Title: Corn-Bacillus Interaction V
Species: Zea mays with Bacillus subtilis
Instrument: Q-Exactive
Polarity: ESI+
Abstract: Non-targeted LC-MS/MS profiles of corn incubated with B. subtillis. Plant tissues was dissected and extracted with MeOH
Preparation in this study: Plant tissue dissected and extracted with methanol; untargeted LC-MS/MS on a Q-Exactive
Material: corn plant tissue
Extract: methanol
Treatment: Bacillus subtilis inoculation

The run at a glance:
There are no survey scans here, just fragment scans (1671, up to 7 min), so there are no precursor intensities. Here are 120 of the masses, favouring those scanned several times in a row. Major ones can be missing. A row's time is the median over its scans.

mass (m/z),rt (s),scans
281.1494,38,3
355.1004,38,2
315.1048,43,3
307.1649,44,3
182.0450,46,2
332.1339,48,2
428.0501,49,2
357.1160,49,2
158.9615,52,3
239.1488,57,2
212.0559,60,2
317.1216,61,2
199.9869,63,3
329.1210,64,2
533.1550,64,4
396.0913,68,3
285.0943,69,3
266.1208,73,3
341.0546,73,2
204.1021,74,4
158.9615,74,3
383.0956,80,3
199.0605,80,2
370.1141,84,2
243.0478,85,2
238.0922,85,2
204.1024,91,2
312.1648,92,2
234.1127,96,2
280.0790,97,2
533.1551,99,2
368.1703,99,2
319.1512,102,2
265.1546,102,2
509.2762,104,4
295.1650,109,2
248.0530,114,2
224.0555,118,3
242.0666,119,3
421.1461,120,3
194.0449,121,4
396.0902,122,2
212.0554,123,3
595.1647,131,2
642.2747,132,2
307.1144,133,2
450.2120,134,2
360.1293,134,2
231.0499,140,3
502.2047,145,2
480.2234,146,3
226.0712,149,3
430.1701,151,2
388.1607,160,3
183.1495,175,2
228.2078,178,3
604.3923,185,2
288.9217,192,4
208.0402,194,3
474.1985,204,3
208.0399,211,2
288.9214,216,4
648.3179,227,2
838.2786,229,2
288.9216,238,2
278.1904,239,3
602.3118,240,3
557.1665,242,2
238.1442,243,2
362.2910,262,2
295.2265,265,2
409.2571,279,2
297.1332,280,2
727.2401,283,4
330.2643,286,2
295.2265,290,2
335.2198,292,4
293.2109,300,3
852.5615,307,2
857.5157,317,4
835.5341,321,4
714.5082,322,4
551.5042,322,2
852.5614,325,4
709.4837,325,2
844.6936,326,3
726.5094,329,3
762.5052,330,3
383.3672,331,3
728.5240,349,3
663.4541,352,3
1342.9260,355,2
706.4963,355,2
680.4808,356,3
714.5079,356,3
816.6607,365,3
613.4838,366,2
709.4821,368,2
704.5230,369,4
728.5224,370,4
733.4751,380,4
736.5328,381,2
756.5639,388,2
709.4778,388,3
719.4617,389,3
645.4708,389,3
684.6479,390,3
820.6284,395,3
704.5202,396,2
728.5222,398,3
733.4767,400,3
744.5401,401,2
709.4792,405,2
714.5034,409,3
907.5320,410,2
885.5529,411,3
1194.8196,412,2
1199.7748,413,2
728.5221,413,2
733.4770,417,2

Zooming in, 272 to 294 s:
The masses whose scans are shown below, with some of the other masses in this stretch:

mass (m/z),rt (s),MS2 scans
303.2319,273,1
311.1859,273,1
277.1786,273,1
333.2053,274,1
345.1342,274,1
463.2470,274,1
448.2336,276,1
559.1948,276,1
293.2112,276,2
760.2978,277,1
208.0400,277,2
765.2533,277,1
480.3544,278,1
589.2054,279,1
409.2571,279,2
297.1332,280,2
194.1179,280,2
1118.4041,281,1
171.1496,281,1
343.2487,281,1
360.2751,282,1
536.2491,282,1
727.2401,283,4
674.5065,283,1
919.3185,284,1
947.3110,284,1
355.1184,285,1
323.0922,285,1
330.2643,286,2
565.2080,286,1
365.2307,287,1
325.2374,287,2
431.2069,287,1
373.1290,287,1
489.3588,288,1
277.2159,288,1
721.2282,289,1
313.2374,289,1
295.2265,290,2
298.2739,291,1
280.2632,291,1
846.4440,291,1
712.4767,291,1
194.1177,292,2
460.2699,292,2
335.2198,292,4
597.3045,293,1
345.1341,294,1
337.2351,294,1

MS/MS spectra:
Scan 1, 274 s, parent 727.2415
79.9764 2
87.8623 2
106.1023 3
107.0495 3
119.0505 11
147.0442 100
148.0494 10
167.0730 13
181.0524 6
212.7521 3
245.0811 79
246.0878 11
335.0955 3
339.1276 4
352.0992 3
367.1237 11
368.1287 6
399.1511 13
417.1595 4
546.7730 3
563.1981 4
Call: C40H39O13+; most likely C40H38O13 as [M+H]+. No structure assigned. Confidence 0.73.
Peak assignments: m/z 147.0442 C9H7O2+; m/z 245.0811 C14H13O4+; m/z 246.0878 C14H14O4+•; m/z 367.1237 C14H23O11+
Ranked candidates for C40H38O13 [M+H]+: COc1cc(C2OC(c3cc(OC)c(O)c(OC)c3)C(COC(=O)C=Cc3ccc(O)cc3)C2COC(=O)C=Cc2ccc(O)cc2)cc(C=O)c1O: 0.10; something else: 0.90

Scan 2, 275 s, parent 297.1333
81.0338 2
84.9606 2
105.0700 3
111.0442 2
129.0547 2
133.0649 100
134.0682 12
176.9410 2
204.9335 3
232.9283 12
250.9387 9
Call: C15H21O6+; most likely C15H20O6 as [M+H]+. No structure assigned. Confidence 0.87.
Peak assignments: m/z 133.0649 C9H9O+

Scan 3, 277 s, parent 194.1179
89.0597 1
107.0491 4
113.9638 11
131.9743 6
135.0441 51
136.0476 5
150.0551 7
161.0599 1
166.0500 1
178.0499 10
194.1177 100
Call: C11H16NO2+; most likely C11H15NO2 as [M+H]+. No structure assigned. Confidence 0.74.
Peak assignments: m/z 107.0491 C7H7O+; m/z 135.0441 C8H7O2+; m/z 150.0551 C8H8NO2+; m/z 194.1177 C11H16NO2+ precursor

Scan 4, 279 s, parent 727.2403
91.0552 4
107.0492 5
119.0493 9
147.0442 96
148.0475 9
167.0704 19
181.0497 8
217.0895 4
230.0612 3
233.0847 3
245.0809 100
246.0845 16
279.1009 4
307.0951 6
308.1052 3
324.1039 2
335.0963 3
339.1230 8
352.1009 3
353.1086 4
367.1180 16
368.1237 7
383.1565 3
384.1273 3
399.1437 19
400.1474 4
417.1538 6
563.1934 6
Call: C40H39O13+; most likely C40H38O13 as [M+H]+. No structure assigned. Confidence 0.74.
Peak assignments: m/z 107.0492 C7H7O+; m/z 119.0493 C8H7O+; m/z 147.0442 C9H7O2+; m/z 167.0704 C9H11O3+; m/z 181.0497 C9H9O4+; m/z 245.0809 C14H13O4+; m/z 339.1230 C20H19O5+; m/z 367.1180 C21H19O6+; m/z 399.1437 C22H23O7+; m/z 417.1538 C22H25O8+; m/z 563.1934 C31H31O10+
Ranked candidates for C40H38O13 [M+H]+: COc1cc(C2OC(c3cc(OC)c(O)c(OC)c3)C(COC(=O)C=Cc3ccc(O)cc3)C2COC(=O)C=Cc2ccc(O)cc2)cc(C=O)c1O: 0.10; something else: 0.90

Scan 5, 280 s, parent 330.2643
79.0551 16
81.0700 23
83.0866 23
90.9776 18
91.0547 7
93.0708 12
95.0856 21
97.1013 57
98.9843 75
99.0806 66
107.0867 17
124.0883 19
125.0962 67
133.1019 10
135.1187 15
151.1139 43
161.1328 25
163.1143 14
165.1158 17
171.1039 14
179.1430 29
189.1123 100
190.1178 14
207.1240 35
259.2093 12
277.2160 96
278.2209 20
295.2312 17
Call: C18H36NO4+; most likely C18H32O4 as [M+NH4]+. No structure assigned. Confidence 0.82.
Peak assignments: m/z 79.0551 C6H7+; m/z 81.0700 C6H9+; m/z 83.0866 C6H11+; m/z 91.0547 C7H7+; m/z 93.0708 C7H9+; m/z 95.0856 C7H11+; m/z 97.1013 C7H13+; m/z 99.0806 C6H11O+; m/z 125.0962 C8H13O+; m/z 133.1019 C10H13+; m/z 161.1328 C12H17+; m/z 165.1158 C10H15NO+•; m/z 179.1430 C12H19O+; m/z 189.1123 C9H17O4+; m/z 277.2160 C18H29O2+

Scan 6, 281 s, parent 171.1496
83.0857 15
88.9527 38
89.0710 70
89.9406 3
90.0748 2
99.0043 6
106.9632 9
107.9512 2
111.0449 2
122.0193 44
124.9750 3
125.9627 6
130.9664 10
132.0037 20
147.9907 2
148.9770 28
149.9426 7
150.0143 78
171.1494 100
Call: Best ion formula, uncertain: C9H19N2O+. This scan alone may not settle the call. Much of the strong signal is not assigned to this ion.

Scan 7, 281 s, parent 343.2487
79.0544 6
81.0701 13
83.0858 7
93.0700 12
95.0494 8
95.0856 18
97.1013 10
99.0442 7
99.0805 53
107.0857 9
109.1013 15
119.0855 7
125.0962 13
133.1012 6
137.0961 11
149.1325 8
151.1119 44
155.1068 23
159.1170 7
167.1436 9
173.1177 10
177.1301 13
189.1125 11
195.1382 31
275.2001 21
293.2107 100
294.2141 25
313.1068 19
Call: Tentatively the lipid FA 18:2;O3 methyl ester (C19H34O5, [M+H]+). Confidence 0.51.
Peak assignments: m/z 79.0544 C6H7+; m/z 81.0701 C6H9+; m/z 83.0858 C6H11+; m/z 93.0700 C7H9+; m/z 95.0494 C6H7O+; m/z 95.0856 C7H11+; m/z 97.1013 C7H13+; m/z 99.0442 C5H7O2+; m/z 99.0805 C6H11O+; m/z 107.0857 C8H11+; m/z 109.1013 C8H13+; m/z 119.0855 C9H11+; m/z 125.0962 C8H13O+; m/z 133.1012 C10H13+; m/z 137.0961 C9H13O+; m/z 149.1325 C11H17+; m/z 151.1119 C10H15O+; m/z 155.1068 C9H15O2+; m/z 159.1170 C12H15+; m/z 167.1436 C11H19O+; m/z 173.1177 C9H17O3+; m/z 189.1125 C9H17O4+; m/z 195.1382 C12H19O2+; m/z 275.2001 C18H27O2+; m/z 293.2107 C18H29O3+

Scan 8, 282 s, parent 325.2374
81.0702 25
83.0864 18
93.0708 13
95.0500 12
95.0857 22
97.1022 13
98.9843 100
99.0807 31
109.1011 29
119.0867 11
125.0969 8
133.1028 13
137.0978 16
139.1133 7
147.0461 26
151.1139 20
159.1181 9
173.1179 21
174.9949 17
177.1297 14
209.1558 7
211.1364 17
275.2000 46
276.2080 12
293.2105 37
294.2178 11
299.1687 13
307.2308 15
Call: C19H33O4+; most likely C19H32O4 as [M+H]+. No structure assigned. This scan alone may not settle the call. Confidence 0.75.
Peak assignments: m/z 81.0702 C6H9+; m/z 83.0864 C6H11+; m/z 93.0708 C7H9+; m/z 95.0500 C6H7O+; m/z 95.0857 C7H11+; m/z 97.1022 C7H13+; m/z 99.0807 C6H11O+; m/z 109.1011 C8H13+; m/z 125.0969 C8H13O+; m/z 173.1179 C9H17O3+; m/z 275.2000 C18H27O2+; m/z 276.2080 C18H28O2+•; m/z 293.2105 C18H29O3+; m/z 294.2178 C18H30O3+•

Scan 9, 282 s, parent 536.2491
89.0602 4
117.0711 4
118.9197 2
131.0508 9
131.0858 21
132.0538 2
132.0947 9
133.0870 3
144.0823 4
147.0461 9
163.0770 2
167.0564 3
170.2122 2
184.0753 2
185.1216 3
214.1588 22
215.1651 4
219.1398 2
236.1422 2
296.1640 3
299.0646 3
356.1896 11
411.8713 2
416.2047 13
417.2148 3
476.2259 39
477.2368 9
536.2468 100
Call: Precursor loses C2H4O2 to 476.2259. Fragments with one fitting formula: 131.0858 C10H11+, 89.0602 C4H9O2+. Formula: undetermined. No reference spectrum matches.

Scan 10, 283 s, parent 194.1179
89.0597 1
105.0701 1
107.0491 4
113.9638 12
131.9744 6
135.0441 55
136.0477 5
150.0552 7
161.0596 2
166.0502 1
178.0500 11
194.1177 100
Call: C11H16NO2+; most likely C11H15NO2 as [M+H]+. No structure assigned. Confidence 0.73.
Peak assignments: m/z 107.0491 C7H7O+; m/z 135.0441 C8H7O2+; m/z 150.0552 C8H8NO2+; m/z 194.1177 C11H16NO2+ precursor

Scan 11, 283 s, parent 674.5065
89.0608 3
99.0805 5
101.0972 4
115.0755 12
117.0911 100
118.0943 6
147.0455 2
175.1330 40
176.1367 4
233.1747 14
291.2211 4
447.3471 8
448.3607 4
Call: Likely PPG (11), CC(O)COC(C)COC(C)COC(C)COC(C)COC(C)COC(C)COC(C)COC(C)COC(C)COC(C)CO (C33H68O12, [M+NH4]+). Confidence 0.71.
Peak assignments: m/z 99.0805 C6H11O+; m/z 101.0972 C6H13O+; m/z 115.0755 C6H11O2+; m/z 117.0911 C6H13O2+; m/z 175.1330 C9H19O3+; m/z 233.1747 C12H25O4+
Ranked candidates for C33H68O12 [M+NH4]+: PPG (11), CC(O)COC(C)COC(C)COC(C)COC(C)COC(C)COC(C)COC(C)COC(C)COC(C)COC(C)CO: 0.71; something else: 0.29

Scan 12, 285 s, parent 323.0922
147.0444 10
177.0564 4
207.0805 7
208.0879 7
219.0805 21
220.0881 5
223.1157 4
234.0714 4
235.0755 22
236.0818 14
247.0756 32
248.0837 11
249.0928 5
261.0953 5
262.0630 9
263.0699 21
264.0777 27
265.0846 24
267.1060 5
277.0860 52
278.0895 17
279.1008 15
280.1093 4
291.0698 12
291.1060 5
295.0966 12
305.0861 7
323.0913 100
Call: C19H15O5+; most likely C19H14O5 as [M+H]+. No structure assigned. Confidence 0.76.
Peak assignments: m/z 147.0444 C9H7O2+; m/z 207.0805 C15H11O+; m/z 208.0879 C15H12O+•; m/z 219.0805 C16H11O+; m/z 235.0755 C16H11O2+; m/z 247.0756 C17H11O2+; m/z 248.0837 C17H12O2+•; m/z 262.0630 C17H10O3+•; m/z 263.0699 C17H11O3+; m/z 264.0777 C17H12O3+•; m/z 277.0860 C18H13O3+; m/z 279.1008 C18H15O3+; m/z 295.0966 C18H15O4+; m/z 323.0913 C19H15O5+ precursor

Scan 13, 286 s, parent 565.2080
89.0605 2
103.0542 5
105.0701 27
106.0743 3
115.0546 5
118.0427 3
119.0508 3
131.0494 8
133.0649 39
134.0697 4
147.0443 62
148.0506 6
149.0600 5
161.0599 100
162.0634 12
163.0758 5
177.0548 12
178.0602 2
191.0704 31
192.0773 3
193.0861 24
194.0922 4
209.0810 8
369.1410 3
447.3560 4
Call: Best ion formula, uncertain: C31H33O10+. Confidence 0.82.
Peak assignments: m/z 103.0542 C8H7+; m/z 105.0701 C8H9+; m/z 115.0546 C9H7+; m/z 131.0494 C9H7O+; m/z 133.0649 C9H9O+; m/z 147.0443 C9H7O2+; m/z 149.0600 C9H9O2+; m/z 161.0599 C10H9O2+; m/z 163.0758 C10H11O2+; m/z 177.0548 C10H9O3+; m/z 191.0704 C11H11O3+; m/z 193.0861 C11H13O3+; m/z 209.0810 C11H13O4+
Ranked candidates: COc1cc(C(O)C(C)Oc2c(OC)cc(C=CCOC(=O)C=Cc3ccc(O)cc3)cc2OC)cc2c1OCO2 as [M+H]+ (in silico): 0.08; COc1cc(C(O)C(COC(=O)C=Cc2ccc(O)cc2)Oc2c(OC)cc(C=CCO)cc2OC)cc(OC)c1O as [M+H-H2O]+ (in silico): 0.03; something else: 0.89

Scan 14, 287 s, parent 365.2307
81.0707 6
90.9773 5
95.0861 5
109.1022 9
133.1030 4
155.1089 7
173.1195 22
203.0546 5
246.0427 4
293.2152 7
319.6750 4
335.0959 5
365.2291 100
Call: The ion is C19H34NaO5+. Another ion of the same compound would help confirm this.

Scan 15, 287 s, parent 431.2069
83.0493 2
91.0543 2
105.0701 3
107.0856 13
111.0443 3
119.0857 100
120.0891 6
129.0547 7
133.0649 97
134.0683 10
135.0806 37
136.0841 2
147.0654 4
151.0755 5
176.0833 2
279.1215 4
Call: Best ion formula, uncertain: C24H31O7+. Confidence 0.58.
Peak assignments: m/z 107.0856 C8H11+; m/z 119.0857 C9H11+; m/z 129.0547 C6H9O3+; m/z 133.0649 C9H9O+; m/z 135.0806 C9H11O+; m/z 151.0755 C9H11O2+

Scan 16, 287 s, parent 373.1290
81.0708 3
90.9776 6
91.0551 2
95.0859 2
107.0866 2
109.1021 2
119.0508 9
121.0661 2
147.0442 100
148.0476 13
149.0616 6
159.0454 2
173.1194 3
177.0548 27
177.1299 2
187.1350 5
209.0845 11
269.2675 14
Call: Best ion formula, uncertain: C20H21O7+. Another ion of the same compound would help confirm this. Confidence 0.83.
Peak assignments: m/z 147.0442 C9H7O2+; m/z 177.0548 C10H9O3+

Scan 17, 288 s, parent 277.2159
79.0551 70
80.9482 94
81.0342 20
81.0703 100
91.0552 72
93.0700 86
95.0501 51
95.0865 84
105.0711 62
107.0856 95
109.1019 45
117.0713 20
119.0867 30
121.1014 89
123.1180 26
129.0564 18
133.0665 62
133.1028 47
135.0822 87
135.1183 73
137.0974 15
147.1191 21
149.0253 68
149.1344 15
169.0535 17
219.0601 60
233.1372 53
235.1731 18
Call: Elutes with scan 5, and the two masses fit one molecule, C18H32O4, as [M+NH4]+ there and [M+H-2H2O]+ here. Going by this scan only: Fragments with one fitting formula: 121.1014 C9H13+, 109.1019 C8H13+, 107.0856 C8H11+, 95.0501 C6H7O+, 93.0700 C7H9+, 91.0552 C7H7+, 81.0703 C6H9+, 81.0342 C5H5O+, 79.0551 C6H7+. Possible markers: 91.0552 (benzyl or tropylium). Formula: undetermined. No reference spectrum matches.

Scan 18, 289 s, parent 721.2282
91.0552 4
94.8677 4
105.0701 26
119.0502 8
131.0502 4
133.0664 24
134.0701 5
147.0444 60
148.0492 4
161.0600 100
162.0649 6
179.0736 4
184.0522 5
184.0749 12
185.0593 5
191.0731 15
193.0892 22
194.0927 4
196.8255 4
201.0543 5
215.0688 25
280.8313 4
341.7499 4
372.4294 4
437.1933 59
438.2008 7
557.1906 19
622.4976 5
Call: Tentatively Dadahol A, COc1cc(C(O)C(COC(=O)C=Cc2ccc(O)cc2)Oc2c(OC)cc(C=CCOC(=O)C=Cc3ccc(O)cc3)cc2OC)ccc1O (C39H38O12, [M+Na]+). Confidence 0.64.
Peak assignments: m/z 91.0552 C7H7+; m/z 105.0701 C8H9+; m/z 119.0502 C8H7O+; m/z 147.0444 C9H7O2+; m/z 161.0600 C10H9O2+; m/z 185.0593 C12H9O2+; m/z 201.0543 C12H9O3+; m/z 215.0688 C11H12NaO3+; m/z 437.1933 C24H30NaO6+
Ranked candidates for C39H38O12 [M+Na]+: Dadahol A, COc1cc(C(O)C(COC(=O)C=Cc2ccc(O)cc2)Oc2c(OC)cc(C=CCOC(=O)C=Cc3ccc(O)cc3)cc2OC)ccc1O: 0.64; COc1cc(C(OC(=O)C=Cc2ccc(O)cc2)C(COC(=O)C=Cc2ccc(O)cc2)Oc2c(OC)cc(C=CCO)cc2OC)ccc1O (in silico): 0.03; something else: 0.33

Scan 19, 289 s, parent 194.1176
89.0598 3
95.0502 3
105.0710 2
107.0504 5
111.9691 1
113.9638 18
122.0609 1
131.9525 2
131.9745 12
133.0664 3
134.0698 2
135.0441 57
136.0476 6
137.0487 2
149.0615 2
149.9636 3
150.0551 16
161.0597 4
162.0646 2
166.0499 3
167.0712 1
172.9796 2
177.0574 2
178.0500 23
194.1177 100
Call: C11H16NO2+; most likely C11H15NO2 as [M+H]+. No structure assigned. Confidence 0.73.
Peak assignments: m/z 95.0502 C6H7O+; m/z 135.0441 C8H7O2+; m/z 150.0551 C8H8NO2+; m/z 194.1177 C11H16NO2+ precursor

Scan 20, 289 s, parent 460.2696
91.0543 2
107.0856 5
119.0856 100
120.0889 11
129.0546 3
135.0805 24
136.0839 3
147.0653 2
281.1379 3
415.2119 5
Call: Fragments with one fitting formula: 135.0805 C9H11O+, 119.0856 C9H11+, 107.0856 C8H11+. Formula: undetermined. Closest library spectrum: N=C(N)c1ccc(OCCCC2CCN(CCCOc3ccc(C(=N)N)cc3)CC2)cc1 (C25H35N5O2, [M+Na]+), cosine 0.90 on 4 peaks; too weak to name it.

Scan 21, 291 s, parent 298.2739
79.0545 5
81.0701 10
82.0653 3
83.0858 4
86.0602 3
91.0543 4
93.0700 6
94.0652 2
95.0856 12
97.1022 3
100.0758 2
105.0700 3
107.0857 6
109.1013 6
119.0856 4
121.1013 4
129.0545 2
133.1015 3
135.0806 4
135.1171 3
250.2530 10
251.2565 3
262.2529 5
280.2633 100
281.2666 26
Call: Tentatively the lipid SPB 18:2;O2 (C18H35NO2, [M+H]+). Confidence 0.61.
Peak assignments: m/z 79.0545 C6H7+; m/z 81.0701 C6H9+; m/z 83.0858 C6H11+; m/z 91.0543 C7H7+; m/z 93.0700 C7H9+; m/z 95.0856 C7H11+; m/z 107.0857 C8H11+; m/z 109.1013 C8H13+; m/z 121.1013 C9H13+; m/z 135.0806 C9H11O+; m/z 250.2530 C17H32N+; m/z 262.2529 C18H32N+; m/z 280.2633 C18H34NO+

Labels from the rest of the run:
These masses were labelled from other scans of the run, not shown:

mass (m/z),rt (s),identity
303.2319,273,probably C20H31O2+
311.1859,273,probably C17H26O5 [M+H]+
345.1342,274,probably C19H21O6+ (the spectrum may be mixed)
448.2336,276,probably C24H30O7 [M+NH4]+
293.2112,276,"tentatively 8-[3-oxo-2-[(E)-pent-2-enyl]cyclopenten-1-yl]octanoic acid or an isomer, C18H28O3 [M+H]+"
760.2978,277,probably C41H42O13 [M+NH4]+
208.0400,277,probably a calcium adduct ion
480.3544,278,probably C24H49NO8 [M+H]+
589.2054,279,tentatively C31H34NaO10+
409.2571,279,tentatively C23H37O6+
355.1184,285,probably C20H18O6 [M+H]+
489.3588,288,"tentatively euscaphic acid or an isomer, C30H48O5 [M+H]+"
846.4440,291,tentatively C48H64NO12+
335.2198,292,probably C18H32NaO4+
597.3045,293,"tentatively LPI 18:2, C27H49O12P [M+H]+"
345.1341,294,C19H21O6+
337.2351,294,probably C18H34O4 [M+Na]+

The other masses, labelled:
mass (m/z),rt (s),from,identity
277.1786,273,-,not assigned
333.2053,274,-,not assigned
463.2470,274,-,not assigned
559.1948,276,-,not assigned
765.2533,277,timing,probably [M+Na]+ of the molecule that gives 760.2978 (C41H42O13)
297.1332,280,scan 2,probably C15H20O6 [M+H]+
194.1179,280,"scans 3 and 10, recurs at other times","probably C11H15NO2 [M+H]+ (perhaps background, or a peak's tail)"
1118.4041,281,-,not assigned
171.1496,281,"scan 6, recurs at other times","tentatively C9H19N2O+ (the spectrum may be mixed) (perhaps background, or a peak's tail)"
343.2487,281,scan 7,"tentatively FA 18:2;O3 methyl ester, C19H34O5 [M+H]+"
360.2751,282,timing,probably [M+NH4]+ of the molecule that gives 343.2487 (tentatively FA 18:2;O3 methyl ester)
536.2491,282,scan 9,not assigned
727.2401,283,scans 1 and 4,probably C40H38O13 [M+H]+
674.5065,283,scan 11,"likely PPG (11), C33H68O12 [M+NH4]+, usually a lab contaminant"
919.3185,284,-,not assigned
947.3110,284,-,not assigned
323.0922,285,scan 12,probably C19H14O5 [M+H]+
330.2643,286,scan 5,probably C18H32O4 [M+NH4]+
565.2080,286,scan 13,tentatively C31H33O10+
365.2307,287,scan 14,probably C19H34NaO5+
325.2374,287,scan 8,probably C19H32O4 [M+H]+
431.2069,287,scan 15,tentatively C24H31O7+
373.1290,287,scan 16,tentatively C20H21O7+
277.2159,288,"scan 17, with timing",probably [M+H-2H2O]+ of the molecule that gives 330.2643 (C18H32O4)
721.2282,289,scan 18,"tentatively Dadahol A, C39H38O12 [M+Na]+"
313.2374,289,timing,probably [M+H]+ of the molecule that gives 330.2643 (C18H32O4)
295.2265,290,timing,probably [M+H-H2O]+ of the molecule that gives 330.2643 (C18H32O4)
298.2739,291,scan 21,"tentatively SPB 18:2;O2, C18H35NO2 [M+H]+"
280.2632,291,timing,probably [M+H-H2O]+ of the molecule that gives 298.2739 (tentatively SPB 18:2;O2)
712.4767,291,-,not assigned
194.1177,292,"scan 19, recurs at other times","probably C11H15NO2 [M+H]+ (perhaps background, or a peak's tail)"
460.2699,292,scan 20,not assigned

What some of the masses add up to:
- At 277 s, 2 masses probably come from one molecule, C41H42O13: 760.2978 [M+NH4]+ and 765.2533 [M+Na]+.
- At 281 s, 2 masses probably come from one molecule, tentatively FA 18:2;O3 methyl ester (C19H34O5): 343.2487 [M+H]+ and 360.2751 [M+NH4]+.
- At 286 s, 4 masses probably come from one molecule, C18H32O4: 330.2643 [M+NH4]+, 313.2374 [M+H]+, 295.2265 [M+H-H2O]+ and 277.2159 [M+H-2H2O]+.
- At 291 s, 2 masses probably come from one molecule, tentatively SPB 18:2;O2 (C18H35NO2): 298.2739 [M+H]+ and 280.2632 [M+H-H2O]+.